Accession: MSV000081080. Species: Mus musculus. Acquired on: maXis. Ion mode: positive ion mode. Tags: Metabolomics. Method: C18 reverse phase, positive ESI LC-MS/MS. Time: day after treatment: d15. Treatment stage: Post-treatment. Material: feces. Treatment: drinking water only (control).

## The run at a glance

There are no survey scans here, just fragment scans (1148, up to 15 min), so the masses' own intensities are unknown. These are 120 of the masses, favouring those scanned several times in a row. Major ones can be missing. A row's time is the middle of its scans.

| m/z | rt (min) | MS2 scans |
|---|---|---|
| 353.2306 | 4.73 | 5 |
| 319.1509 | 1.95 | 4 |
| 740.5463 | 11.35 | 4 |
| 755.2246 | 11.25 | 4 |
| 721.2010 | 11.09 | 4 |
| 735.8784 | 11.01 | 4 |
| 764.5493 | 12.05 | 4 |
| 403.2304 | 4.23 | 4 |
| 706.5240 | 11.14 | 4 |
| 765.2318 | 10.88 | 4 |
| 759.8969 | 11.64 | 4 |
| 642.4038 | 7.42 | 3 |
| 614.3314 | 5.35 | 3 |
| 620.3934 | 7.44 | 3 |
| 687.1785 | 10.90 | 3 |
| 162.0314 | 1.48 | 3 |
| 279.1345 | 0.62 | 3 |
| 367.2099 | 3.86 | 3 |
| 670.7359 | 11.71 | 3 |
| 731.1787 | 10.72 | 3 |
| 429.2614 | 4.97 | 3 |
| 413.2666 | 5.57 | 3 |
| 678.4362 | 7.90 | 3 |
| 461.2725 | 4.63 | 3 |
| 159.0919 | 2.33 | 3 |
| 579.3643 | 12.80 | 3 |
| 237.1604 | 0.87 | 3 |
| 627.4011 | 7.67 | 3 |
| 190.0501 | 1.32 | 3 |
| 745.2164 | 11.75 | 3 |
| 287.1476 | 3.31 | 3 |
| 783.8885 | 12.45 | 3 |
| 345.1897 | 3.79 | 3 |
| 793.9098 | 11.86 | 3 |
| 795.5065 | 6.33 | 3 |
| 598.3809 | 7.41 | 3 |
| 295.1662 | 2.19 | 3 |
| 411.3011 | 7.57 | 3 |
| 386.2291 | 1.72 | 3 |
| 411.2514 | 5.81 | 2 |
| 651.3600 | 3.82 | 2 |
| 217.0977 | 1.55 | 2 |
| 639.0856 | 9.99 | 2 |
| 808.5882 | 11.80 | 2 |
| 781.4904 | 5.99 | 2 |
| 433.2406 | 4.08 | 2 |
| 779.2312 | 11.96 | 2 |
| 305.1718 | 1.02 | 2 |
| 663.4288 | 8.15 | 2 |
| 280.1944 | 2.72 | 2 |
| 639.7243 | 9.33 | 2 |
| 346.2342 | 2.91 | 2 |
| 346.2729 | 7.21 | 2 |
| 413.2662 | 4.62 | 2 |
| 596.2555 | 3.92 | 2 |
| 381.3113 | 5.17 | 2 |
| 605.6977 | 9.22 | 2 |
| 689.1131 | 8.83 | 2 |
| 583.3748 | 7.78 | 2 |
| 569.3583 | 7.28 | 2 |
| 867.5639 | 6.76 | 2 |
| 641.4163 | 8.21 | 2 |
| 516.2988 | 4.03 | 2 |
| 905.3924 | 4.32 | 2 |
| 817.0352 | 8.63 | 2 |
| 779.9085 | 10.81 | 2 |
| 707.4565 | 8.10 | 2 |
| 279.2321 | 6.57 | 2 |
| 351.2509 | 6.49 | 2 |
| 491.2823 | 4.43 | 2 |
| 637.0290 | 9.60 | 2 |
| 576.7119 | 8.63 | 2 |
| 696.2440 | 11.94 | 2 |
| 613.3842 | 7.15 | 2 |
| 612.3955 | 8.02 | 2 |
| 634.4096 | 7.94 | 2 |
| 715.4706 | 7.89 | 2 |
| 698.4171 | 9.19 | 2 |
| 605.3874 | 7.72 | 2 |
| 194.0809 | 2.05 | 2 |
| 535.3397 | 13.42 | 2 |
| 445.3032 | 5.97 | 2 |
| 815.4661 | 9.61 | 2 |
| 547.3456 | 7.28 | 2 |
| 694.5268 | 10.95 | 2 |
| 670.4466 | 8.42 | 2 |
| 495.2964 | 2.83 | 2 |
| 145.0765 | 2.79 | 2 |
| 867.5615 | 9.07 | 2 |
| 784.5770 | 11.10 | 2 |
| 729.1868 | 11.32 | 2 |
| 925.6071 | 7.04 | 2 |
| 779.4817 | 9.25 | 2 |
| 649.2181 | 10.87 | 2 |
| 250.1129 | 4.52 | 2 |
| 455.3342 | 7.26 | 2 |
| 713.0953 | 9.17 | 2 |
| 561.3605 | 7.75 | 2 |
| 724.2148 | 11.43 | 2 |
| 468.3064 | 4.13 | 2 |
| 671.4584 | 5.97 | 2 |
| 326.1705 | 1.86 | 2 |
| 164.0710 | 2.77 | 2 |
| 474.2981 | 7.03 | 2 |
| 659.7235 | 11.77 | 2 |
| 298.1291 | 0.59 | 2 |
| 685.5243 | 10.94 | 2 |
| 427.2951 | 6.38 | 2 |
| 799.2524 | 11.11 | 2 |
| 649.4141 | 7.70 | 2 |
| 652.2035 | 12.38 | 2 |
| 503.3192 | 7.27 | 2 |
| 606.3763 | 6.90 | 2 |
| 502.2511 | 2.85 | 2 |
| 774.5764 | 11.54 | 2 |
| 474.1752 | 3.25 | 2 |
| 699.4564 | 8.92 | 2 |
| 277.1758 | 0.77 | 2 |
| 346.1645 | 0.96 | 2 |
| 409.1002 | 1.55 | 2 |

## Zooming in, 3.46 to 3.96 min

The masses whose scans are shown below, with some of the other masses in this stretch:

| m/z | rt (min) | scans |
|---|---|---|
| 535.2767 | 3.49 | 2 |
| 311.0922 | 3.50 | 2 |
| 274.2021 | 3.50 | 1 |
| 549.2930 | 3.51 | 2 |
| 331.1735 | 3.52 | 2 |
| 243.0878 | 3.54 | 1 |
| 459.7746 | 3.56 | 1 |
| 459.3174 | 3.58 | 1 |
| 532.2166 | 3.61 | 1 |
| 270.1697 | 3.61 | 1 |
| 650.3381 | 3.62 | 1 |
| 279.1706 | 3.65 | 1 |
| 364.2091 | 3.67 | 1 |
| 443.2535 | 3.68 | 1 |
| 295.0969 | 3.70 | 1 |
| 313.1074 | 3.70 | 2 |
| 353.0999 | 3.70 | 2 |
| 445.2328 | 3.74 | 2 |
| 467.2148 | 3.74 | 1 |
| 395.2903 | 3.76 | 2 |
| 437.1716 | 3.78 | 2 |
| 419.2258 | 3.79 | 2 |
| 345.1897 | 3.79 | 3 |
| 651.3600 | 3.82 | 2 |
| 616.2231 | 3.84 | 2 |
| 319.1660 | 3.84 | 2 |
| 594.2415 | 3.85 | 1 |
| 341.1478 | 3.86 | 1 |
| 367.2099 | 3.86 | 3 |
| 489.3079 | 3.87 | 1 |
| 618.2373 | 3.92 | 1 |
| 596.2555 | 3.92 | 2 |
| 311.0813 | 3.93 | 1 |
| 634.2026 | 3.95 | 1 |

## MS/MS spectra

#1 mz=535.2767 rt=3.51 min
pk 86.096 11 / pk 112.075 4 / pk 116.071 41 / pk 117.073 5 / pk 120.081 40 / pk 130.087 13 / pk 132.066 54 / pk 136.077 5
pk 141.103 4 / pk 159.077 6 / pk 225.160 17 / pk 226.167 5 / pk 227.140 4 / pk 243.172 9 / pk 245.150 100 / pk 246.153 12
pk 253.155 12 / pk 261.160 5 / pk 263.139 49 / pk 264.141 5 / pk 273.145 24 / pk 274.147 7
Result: Likely formula C26H38N4O8 ([M+H]+, ion C26H39N4O8+). Estimated probability 0.90. Class: Polypeptides.
Annotated peaks:
- 86.096 = C5H12N+
- 112.075 = C6H10NO+
- 116.071 = C5H10NO2+
- 120.081 = C8H10N+
- 130.087 = C6H12NO2+
- 132.066 = C5H10NO3+
- 141.103 = C7H13N2O+
- 159.077 = C6H11N2O3+
- 225.160 = C12H21N2O2+
- 227.140 = C11H19N2O3+
- 243.172 = C12H23N2O3+
- 245.150 = C11H21N2O4+
- 253.155 = C13H21N2O3+
- 261.160 = C15H21N2O2+
- 263.139 = C14H19N2O3+
- 273.145 = C12H21N2O5+

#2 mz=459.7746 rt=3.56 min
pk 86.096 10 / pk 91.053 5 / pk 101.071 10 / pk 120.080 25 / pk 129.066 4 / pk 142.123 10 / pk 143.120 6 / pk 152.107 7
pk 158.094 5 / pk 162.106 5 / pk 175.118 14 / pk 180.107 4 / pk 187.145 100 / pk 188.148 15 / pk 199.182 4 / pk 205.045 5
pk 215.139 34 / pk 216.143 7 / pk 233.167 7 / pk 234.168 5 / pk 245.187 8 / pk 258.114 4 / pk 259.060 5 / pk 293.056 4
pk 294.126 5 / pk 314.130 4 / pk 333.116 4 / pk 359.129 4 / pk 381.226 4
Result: Small ions: 101.071 C4H9N2O+, 86.096 C5H12N+.

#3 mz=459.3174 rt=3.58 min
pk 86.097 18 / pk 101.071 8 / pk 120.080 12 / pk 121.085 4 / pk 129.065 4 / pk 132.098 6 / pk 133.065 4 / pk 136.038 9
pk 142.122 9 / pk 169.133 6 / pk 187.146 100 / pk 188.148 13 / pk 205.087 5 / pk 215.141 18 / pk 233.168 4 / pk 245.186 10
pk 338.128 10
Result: Best ion formula, uncertain: C22H43N4O6+.

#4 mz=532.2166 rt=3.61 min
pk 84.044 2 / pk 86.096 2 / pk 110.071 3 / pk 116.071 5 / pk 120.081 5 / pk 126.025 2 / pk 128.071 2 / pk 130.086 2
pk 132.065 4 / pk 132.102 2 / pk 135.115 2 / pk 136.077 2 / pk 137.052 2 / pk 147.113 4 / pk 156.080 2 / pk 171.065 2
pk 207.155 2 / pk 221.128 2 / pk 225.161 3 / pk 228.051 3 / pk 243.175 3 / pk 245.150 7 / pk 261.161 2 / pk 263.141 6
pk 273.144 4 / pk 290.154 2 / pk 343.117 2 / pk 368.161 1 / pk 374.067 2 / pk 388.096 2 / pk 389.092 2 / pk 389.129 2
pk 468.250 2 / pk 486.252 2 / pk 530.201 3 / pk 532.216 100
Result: Small ions: 132.065 C5H10NO3+, 120.081 C8H10N+, 116.071 C5H10NO2+, 86.096 C5H12N+, 84.044 C4H6NO+. Often a marker: 120.081 (phenylalanine immonium), 86.096 (leucine or isoleucine immonium), 84.044 (glutamate or glutamine fragment); isomers are possible.

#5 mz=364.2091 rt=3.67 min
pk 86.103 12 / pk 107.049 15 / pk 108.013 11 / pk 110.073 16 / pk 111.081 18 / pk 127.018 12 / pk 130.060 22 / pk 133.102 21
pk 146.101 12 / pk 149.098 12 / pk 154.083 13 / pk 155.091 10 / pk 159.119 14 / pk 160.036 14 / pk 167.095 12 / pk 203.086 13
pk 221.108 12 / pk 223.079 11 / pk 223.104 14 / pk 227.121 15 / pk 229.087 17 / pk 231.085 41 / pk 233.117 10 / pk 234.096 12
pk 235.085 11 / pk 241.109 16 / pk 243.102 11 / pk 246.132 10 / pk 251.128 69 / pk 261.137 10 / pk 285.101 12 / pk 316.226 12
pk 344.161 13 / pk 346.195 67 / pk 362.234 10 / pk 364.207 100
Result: Small ions: 133.102 C10H13+, 111.081 C7H11O+.

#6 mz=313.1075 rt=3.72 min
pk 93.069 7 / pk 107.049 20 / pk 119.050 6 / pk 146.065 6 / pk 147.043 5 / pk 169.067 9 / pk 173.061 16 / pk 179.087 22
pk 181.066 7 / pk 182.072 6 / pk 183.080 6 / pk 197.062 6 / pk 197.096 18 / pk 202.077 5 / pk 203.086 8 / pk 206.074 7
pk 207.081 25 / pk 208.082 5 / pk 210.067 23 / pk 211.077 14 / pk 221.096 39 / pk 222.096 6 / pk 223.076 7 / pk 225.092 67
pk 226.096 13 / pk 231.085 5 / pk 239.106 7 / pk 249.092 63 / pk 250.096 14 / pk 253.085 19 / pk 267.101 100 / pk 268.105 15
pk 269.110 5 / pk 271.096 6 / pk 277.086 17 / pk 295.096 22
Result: Likely formula C18H16O5 ([M+H]+, ion C18H17O5+). Estimated probability 0.89.
Annotated peaks:
- 93.069 = C7H9+
- 107.049 = C7H7O+
- 119.050 = C8H7O+ loss of C10H10O4
- 147.043 = C9H7O2+ loss of C9H10O3
- 173.061 = C11H9O2+ loss of C7H8O3
- 179.087 = C14H11+ loss of C4H6O5
- 183.080 = C13H11O+ loss of C5H6O4
- 197.096 = C14H13O+ loss of C4H4O4
- 203.086 = C16H11+ loss of C2H6O5
- 207.081 = C15H11O+ loss of C3H6O4
- 211.077 = C14H11O2+ loss of C4H6O3
- 221.096 = C16H13O+ loss of C2H4O4
- 223.076 = C15H11O2+ loss of C3H6O3
- 225.092 = C15H13O2+ loss of C3H4O3
- 239.106 = C16H15O2+ loss of C2H2O3
- 249.092 = C17H13O2+ loss of CH2O2 + H2O
- 253.085 = C16H13O3+ loss of C2H4O2
- 267.101 = C17H15O3+ loss of CH2O2
- 271.096 = C16H15O4+ loss of C2H2O
- 277.086 = C18H13O3+ loss of 2 H2O
- 295.096 = C18H15O4+ loss of H2O

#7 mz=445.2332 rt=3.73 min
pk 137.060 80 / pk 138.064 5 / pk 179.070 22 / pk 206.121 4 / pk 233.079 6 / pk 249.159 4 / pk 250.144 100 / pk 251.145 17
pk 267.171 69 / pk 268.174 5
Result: [M+H]+ of C24H32N2O6; best candidate, uncertain: JBIR-94, COc1cc(CCC(=O)NCCCCNC(=O)CCc2ccc(O)c(OC)c2)ccc1O. Estimated probability 0.65. Class: Phenols.
Annotated peaks:
- 137.060 = C8H9O2+
- 179.070 = C10H11O3+
- 233.079 = C13H13O4+
- 249.159 = C14H21N2O2+ loss of C10H12O4
- 250.144 = C14H20NO3+ loss of C10H13NO3
- 267.171 = C14H23N2O3+ loss of C10H10O3
Possible structures for C24H32N2O6 [M+H]+ (probability):
- JBIR-94, COc1cc(CCC(=O)NCCCCNC(=O)CCc2ccc(O)c(OC)c2)ccc1O: 0.65
- other: 0.35

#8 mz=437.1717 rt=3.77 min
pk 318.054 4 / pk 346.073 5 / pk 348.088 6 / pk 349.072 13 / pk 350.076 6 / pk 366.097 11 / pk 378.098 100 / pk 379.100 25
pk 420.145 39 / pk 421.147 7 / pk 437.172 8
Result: Losses from the precursor: NH3 to 420.145, C3H9N to 378.098. Formula candidates: C24H25N2O6+ 0.61. Assuming C24H25N2O6+: assigned ions: 420.145 C24H22NO6+, 378.098 C21H16NO6+, 366.097 C20H16NO6+, 349.072 C20H13O6+, 348.088 C20H14NO5+.

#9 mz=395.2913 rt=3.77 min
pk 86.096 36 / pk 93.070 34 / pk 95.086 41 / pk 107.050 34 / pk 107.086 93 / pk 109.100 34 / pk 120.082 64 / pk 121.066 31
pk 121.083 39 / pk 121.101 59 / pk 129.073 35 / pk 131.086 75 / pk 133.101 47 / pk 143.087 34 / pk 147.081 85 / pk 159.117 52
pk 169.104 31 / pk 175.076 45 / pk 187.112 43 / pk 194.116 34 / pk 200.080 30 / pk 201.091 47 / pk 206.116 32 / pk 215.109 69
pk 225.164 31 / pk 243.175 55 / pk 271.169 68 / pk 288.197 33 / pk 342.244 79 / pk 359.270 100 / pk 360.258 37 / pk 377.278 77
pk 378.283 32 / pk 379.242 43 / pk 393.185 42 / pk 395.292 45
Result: Best ion formula, uncertain: C22H39N2O4+. A better scan would help confirm this. Estimated probability 0.75.
Annotated peaks:
- 86.096 = C5H12N+
- 93.070 = C7H9+
- 95.086 = C7H11+
- 107.050 = C7H7O+
- 107.086 = C8H11+
- 120.082 = C8H10N+
- 121.101 = C9H13+
- 131.086 = C10H11+
- 133.101 = C10H13+
- 147.081 = C10H11O+
- 159.117 = C12H15+
- 175.076 = C11H11O2+
- 187.112 = C13H15O+
- 194.116 = C11H16NO2+
- 201.091 = C13H13O2+
- 206.116 = C12H16NO2+ loss of C10H23NO2
- 342.244 = C22H32NO2+ loss of 2 H2O + NH3
- 359.270 = C22H35N2O2+ loss of 2 H2O
- 377.278 = C22H37N2O3+ loss of H2O
- 395.292 = precursor

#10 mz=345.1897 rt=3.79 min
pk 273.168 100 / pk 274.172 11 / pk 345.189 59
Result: Likely formula C15H30O7 ([M+Na]+, ion C15H30NaO7+). Estimated probability 0.98.
Possible structures for C15H30O7 [M+Na]+ (probability):
- CC(O)COC(C)COC(C)COC(C)COCCC(=O)O: 0.22
- CC(O)COC(C)COC(C)COC(C)COC(C)C(=O)O (in silico): 0.12
- CCCCOCCOCCOCCOCCOCCC(=O)O: 0.07
- other: 0.59

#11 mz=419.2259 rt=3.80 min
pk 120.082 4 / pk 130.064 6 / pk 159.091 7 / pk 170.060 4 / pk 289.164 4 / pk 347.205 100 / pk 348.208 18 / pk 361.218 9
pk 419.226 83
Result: Likely formula C18H36O9 ([M+Na]+, ion C18H36NaO9+). Estimated probability 0.83. Class: Carboxylic acids and derivatives.
Annotated peaks:
- 361.218 = C16H34NaO7+ loss of C2H2O2
- 419.226 = precursor
Possible structures for C18H36O9 [M+Na]+ (probability):
- CCCOCCOCCOCCOCCOCCOCCOCCC(=O)O: 0.06
- O=C(O)CCOCCCOCCCOCCCOCCCOCC(O)CO (in silico): 0.04
- CC(C)OCCOCCOCCOCCOCCOCCOCCC(=O)O: 0.04
- COCCOCCOCCOCCOCCCOCCCOCCC(=O)O (in silico): 0.03
- other: 0.83

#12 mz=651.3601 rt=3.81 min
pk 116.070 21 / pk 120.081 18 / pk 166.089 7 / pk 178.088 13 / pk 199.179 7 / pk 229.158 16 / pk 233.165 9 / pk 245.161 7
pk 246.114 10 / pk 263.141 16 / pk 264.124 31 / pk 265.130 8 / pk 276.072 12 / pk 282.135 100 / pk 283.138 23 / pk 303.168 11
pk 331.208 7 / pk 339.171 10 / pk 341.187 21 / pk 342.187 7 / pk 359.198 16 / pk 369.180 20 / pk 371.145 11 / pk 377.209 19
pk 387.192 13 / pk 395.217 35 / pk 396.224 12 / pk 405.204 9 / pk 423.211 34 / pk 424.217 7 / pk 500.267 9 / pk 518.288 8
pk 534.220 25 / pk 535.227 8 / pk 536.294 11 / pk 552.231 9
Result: Likely formula C32H50N4O10 ([M+H]+, ion C32H51N4O10+). Estimated probability 0.88. Class: Carboxylic acids and derivatives. A better scan would help confirm this.
Annotated peaks:
- 116.070 = C5H10NO2+
- 120.081 = C8H10N+
- 178.088 = C10H12NO2+
- 199.179 = C11H23N2O+
- 229.158 = C16H21O+
- 233.165 = C14H21N2O+
- 245.161 = C10H21N4O3+
- 246.114 = C14H16NO3+
- 264.124 = C14H18NO4+
- 276.072 = C10H14NO8+
- 282.135 = C14H20NO5+
- 331.208 = C24H27O+
- 341.187 = C20H25N2O3+
- 359.198 = C20H27N2O4+
- 369.180 = C21H25N2O4+
- 371.145 = C16H23N2O8+
- 377.209 = C20H29N2O5+
- 387.192 = C21H27N2O5+
- 395.217 = C20H31N2O6+
- 396.224 = C17H34NO9+
- 405.204 = C21H29N2O6+
- 500.267 = C28H38NO7+ loss of C4H13N3O3
- 518.288 = C27H40N3O7+ loss of C5H11NO3
- 535.227 = C26H35N2O10+ loss of C6H16N2
- 536.294 = C27H42N3O8+ loss of C5H9NO2
Possible structures for C32H50N4O10 [M+H]+ (probability):
- CC(C)CC(NC(=O)C(Cc1ccccc1)NCC(=O)C(O)C(O)C(O)CO)C(=O)NC(CC(C)C)C(=O)N1CCCC1C(=O)O (in silico): 0.14
- other: 0.86

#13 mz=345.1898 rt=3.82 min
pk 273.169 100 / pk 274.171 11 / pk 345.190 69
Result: Likely formula C15H30O7 ([M+Na]+, ion C15H30NaO7+). Estimated probability 0.98.
Possible structures for C15H30O7 [M+Na]+ (probability):
- CC(O)COC(C)COC(C)COC(C)COCCC(=O)O: 0.22
- CC(O)COC(C)COC(C)COC(C)COC(C)C(=O)O (in silico): 0.12
- CCCCOCCOCCOCCOCCOCCC(=O)O: 0.07
- other: 0.59

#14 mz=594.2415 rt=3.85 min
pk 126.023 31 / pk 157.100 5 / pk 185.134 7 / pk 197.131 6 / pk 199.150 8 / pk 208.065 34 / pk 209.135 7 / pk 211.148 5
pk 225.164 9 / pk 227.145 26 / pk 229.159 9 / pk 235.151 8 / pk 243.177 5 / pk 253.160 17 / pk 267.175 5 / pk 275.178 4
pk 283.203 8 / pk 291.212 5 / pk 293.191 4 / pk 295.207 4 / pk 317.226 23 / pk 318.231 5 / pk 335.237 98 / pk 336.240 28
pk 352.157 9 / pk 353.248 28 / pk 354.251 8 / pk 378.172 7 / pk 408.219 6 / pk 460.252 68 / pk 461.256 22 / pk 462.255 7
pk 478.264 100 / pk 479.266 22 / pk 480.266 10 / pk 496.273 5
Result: Likely formula C26H43NO10S2 ([M+H]+, ion C26H44NO10S2+). Estimated probability 0.86. Class: Steroids and steroid derivatives.
Annotated peaks:
- 126.023 = C2H8NO3S+
- 157.100 = C12H13+
- 185.134 = C14H17+
- 197.131 = C15H17+
- 199.150 = C12H23S+
- 208.065 = C7H14NO4S+
- 209.135 = C13H21S+
- 211.148 = C16H19+
- 225.164 = C17H21+
- 229.159 = C16H21O+
- 235.151 = C15H23S+
- 243.177 = C14H27OS+
- 267.175 = C19H23O+
- 275.178 = C21H23+
- 283.203 = C20H27O+
- 317.226 = C24H29+
- 335.237 = C24H31O+
- 378.172 = C20H28NO4S+
- 496.273 = C26H42NO6S+ loss of H2O4S
Possible structures for C26H43NO10S2 [M+H]+ (probability):
- CC(CCC(=O)NCCS(=O)(=O)O)C1CCC2C3C(=O)CC4CC(OS(=O)(=O)O)CCC4(C)C3CC(O)C12C (in silico): 0.04
- CC(CCC(=O)NCCS(=O)(=O)O)C1CCC2C3C(OS(=O)(=O)O)CC4CC(=O)CCC4(C)C3CC(O)C12C (in silico): 0.03
- CC(CCC(=O)NCCS(=O)(=O)O)C1CCC2C3C(O)CC4CC(=O)CCC4(C)C3CC(OS(=O)(=O)O)C12C (in silico): 0.03
- other: 0.90

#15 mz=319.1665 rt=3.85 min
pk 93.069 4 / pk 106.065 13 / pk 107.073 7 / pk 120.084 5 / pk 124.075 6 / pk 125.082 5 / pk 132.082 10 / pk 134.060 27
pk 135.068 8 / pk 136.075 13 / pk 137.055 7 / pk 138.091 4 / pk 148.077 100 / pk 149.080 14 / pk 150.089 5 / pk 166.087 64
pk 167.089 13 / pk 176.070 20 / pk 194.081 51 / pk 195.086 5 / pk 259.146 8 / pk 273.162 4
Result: Likely formula C17H22N2O4 ([M+H]+, ion C17H23N2O4+). Estimated probability 0.86.
Annotated peaks:
- 93.069 = C7H9+
- 106.065 = C7H8N+
- 124.075 = C7H10NO+ loss of C10H13NO3
- 134.060 = C8H8NO+ loss of C9H15NO3
- 136.075 = C8H10NO+ loss of C9H13NO3
- 137.055 = C3H9N2O4+ loss of C14H14
- 138.091 = C8H12NO+ loss of C9H11NO3
- 148.077 = C9H10NO+ loss of C8H13NO3
- 166.087 = C9H12NO2+ loss of C8H11NO2
- 176.070 = C10H10NO2+ loss of C7H13NO2
- 194.081 = C10H12NO3+ loss of C7H11NO
- 273.162 = C16H21N2O2+ loss of CH2O2

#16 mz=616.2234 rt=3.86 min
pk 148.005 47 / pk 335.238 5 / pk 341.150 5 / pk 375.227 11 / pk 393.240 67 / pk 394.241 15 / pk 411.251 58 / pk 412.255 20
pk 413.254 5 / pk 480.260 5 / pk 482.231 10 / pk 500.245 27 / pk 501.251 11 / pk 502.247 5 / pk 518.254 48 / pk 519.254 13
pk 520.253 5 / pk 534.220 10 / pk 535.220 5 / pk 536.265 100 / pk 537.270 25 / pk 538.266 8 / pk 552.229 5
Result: Appears at about the same time as scan 14, and the two masses fit one molecule, C26H43NO10S2, as [M+H]+ there and [M+Na]+ here. The ion is then C26H43NNaO10S2+.
Annotated peaks:
- 148.005 = C2H7NNaO3S+
- 518.254 = C26H41NNaO6S+ loss of H2O4S
- 536.265 = C26H43NNaO7S+ loss of SO3
- 538.266 = C25H41NNaO10+ loss of CH2S2
Possible structures for C26H43NO10S2 [M+Na]+ (probability):
- CC(CCC(=O)NCCS(=O)(=O)O)C1CCC2C3C(=O)CC4CC(OS(=O)(=O)O)CCC4(C)C3CC(O)C12C (in silico): 0.07
- CC(CCC(=O)NCCS(=O)(=O)O)C1CCC2C3C(OS(=O)(=O)O)CC4CC(=O)CCC4(C)C3CC(O)C12C (in silico): 0.04
- other: 0.89

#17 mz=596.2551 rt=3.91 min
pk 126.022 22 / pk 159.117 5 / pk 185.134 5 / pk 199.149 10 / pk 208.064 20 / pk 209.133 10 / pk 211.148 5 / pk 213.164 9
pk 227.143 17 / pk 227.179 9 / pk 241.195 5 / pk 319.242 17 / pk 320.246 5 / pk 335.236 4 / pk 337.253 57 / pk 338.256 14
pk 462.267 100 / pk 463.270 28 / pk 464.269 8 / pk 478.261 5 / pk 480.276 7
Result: [M+H]+ of C26H45NO10S2; a weak lead is 3-Sulfocholyltaurine, CC(CCC(=O)NCCS(=O)(=O)O)C1CCC2C3C(O)CC4CC(OS(=O)(=O)O)CCC4(C)C3CC(O)C12C or something close to it. Estimated probability 0.53. Class: Steroids and steroid derivatives.
Annotated peaks:
- 126.022 = C2H8NO3S+
- 159.117 = C12H15+
- 185.134 = C14H17+
- 199.149 = C15H19+
- 208.064 = C7H14NO4S+
- 209.133 = C16H17+
- 211.148 = C16H19+
- 213.164 = C16H21+
- 227.143 = C16H19O+
- 227.179 = C17H23+
- 241.195 = C18H25+
- 319.242 = C24H31+
- 335.236 = C24H31O+
- 337.253 = C24H33O+
Possible structures for C26H45NO10S2 [M+H]+ (probability):
- 3-Sulfocholyltaurine, CC(CCC(=O)NCCS(=O)(=O)O)C1CCC2C3C(O)CC4CC(OS(=O)(=O)O)CCC4(C)C3CC(O)C12C: 0.40
- CC(CCC(=O)NCCS(=O)(=O)O)C1CCC2C3C(OS(=O)(=O)O)CC4CC(O)CCC4(C)C3CC(O)C12C: 0.13
- CC(CCC(=O)NCCS(=O)(=O)O)C1CCC2C3C(OS(=O)(=O)O)C(O)C4CC(O)CCC4(C)C3CCC12C: 0.06
- other: 0.41

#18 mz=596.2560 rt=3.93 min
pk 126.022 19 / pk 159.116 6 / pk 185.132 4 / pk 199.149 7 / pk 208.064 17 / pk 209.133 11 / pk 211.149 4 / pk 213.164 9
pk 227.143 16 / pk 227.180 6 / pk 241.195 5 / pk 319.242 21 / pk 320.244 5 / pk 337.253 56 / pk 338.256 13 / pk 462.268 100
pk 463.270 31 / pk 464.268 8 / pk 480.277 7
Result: [M+H]+ of C26H45NO10S2; a weak lead is 3-Sulfocholyltaurine, CC(CCC(=O)NCCS(=O)(=O)O)C1CCC2C3C(O)CC4CC(OS(=O)(=O)O)CCC4(C)C3CC(O)C12C or something close to it. Estimated probability 0.53. Class: Steroids and steroid derivatives.
Annotated peaks:
- 126.022 = C2H8NO3S+
- 159.116 = C12H15+
- 185.132 = C14H17+
- 199.149 = C15H19+
- 208.064 = C7H14NO4S+
- 209.133 = C16H17+
- 211.149 = C16H19+
- 213.164 = C16H21+
- 227.143 = C16H19O+
- 227.180 = C17H23+
- 241.195 = C18H25+
- 319.242 = C24H31+
- 337.253 = C24H33O+
- 464.268 = C22H42NO7S+ loss of C4H4O3S
- 480.277 = C22H42NO10+ loss of C4H4S2
Possible structures for C26H45NO10S2 [M+H]+ (probability):
- 3-Sulfocholyltaurine, CC(CCC(=O)NCCS(=O)(=O)O)C1CCC2C3C(O)CC4CC(OS(=O)(=O)O)CCC4(C)C3CC(O)C12C: 0.40
- CC(CCC(=O)NCCS(=O)(=O)O)C1CCC2C3C(OS(=O)(=O)O)CC4CC(O)CCC4(C)C3CC(O)C12C: 0.13
- CC(CCC(=O)NCCS(=O)(=O)O)C1CCC2C3C(OS(=O)(=O)O)C(O)C4CC(O)CCC4(C)C3CCC12C: 0.06
- other: 0.41

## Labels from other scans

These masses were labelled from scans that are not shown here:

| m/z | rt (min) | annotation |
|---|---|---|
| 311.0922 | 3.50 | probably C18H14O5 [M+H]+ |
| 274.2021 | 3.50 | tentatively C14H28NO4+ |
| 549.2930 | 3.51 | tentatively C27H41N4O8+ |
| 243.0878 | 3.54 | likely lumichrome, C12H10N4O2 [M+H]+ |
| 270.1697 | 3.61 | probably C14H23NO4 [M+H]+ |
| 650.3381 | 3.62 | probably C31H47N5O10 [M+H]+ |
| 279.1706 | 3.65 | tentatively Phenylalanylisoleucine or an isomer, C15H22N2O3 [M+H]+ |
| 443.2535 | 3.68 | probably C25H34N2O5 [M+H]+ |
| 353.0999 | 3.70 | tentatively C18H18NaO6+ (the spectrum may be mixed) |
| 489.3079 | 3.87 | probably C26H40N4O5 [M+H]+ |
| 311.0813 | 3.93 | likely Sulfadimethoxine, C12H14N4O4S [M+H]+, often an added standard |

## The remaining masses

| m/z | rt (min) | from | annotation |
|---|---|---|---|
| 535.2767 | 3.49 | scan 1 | probably C26H38N4O8 [M+H]+ |
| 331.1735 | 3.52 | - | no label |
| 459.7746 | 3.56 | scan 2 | no label |
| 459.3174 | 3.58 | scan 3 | tentatively C22H43N4O6+ |
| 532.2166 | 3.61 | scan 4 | no label |
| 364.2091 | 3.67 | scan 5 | no label |
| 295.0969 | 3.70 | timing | probably [M+H-H2O]+ of the molecule that gives 313.1074 (C18H16O5) |
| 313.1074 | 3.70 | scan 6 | probably C18H16O5 [M+H]+ |
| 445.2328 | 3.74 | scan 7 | tentatively JBIR-94, C24H32N2O6 [M+H]+ |
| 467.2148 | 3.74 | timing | probably [M+Na]+ of the molecule that gives 445.2328 (tentatively JBIR-94) |
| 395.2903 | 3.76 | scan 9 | tentatively C22H39N2O4+ |
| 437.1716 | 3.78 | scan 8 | no label |
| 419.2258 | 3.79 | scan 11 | probably C18H36O9 [M+Na]+ |
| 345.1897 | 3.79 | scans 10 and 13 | probably C15H30O7 [M+Na]+, in a PEG-type series, so probably a contaminant |
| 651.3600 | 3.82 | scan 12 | probably C32H50N4O10 [M+H]+ |
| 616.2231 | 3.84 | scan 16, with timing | probably [M+Na]+ of the molecule that gives 594.2415 (C26H43NO10S2) |
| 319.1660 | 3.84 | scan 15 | probably C17H22N2O4 [M+H]+ |
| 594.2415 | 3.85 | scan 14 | probably C26H43NO10S2 [M+H]+ |
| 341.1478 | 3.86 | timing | probably [M+Na]+ of the molecule that gives 319.1660 (C17H22N2O4) |
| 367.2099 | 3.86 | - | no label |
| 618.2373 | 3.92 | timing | probably [M+Na]+ of the molecule that gives 596.2555 (tentatively 3-Sulfocholyltaurine or an isomer) |
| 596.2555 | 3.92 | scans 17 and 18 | tentatively 3-Sulfocholyltaurine or an isomer, C26H45NO10S2 [M+H]+ |
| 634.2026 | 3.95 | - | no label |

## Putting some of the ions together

- At 3.70 min, 2 masses probably come from one molecule, C18H16O5: 313.1074 [M+H]+ and 295.0969 [M+H-H2O]+.
- At 3.74 min, 2 masses probably come from one molecule, tentatively JBIR-94 (C24H32N2O6): 445.2328 [M+H]+ and 467.2148 [M+Na]+.
- At 3.84 min, 2 masses probably come from one molecule, C17H22N2O4: 319.1660 [M+H]+ and 341.1478 [M+Na]+.
- At 3.85 min, 2 masses probably come from one molecule, C26H43NO10S2: 594.2415 [M+H]+ and 616.2231 [M+Na]+.
- At 3.92 min, 2 masses probably come from one molecule, tentatively 3-Sulfocholyltaurine or an isomer (C26H45NO10S2): 596.2555 [M+H]+ and 618.2373 [M+Na]+.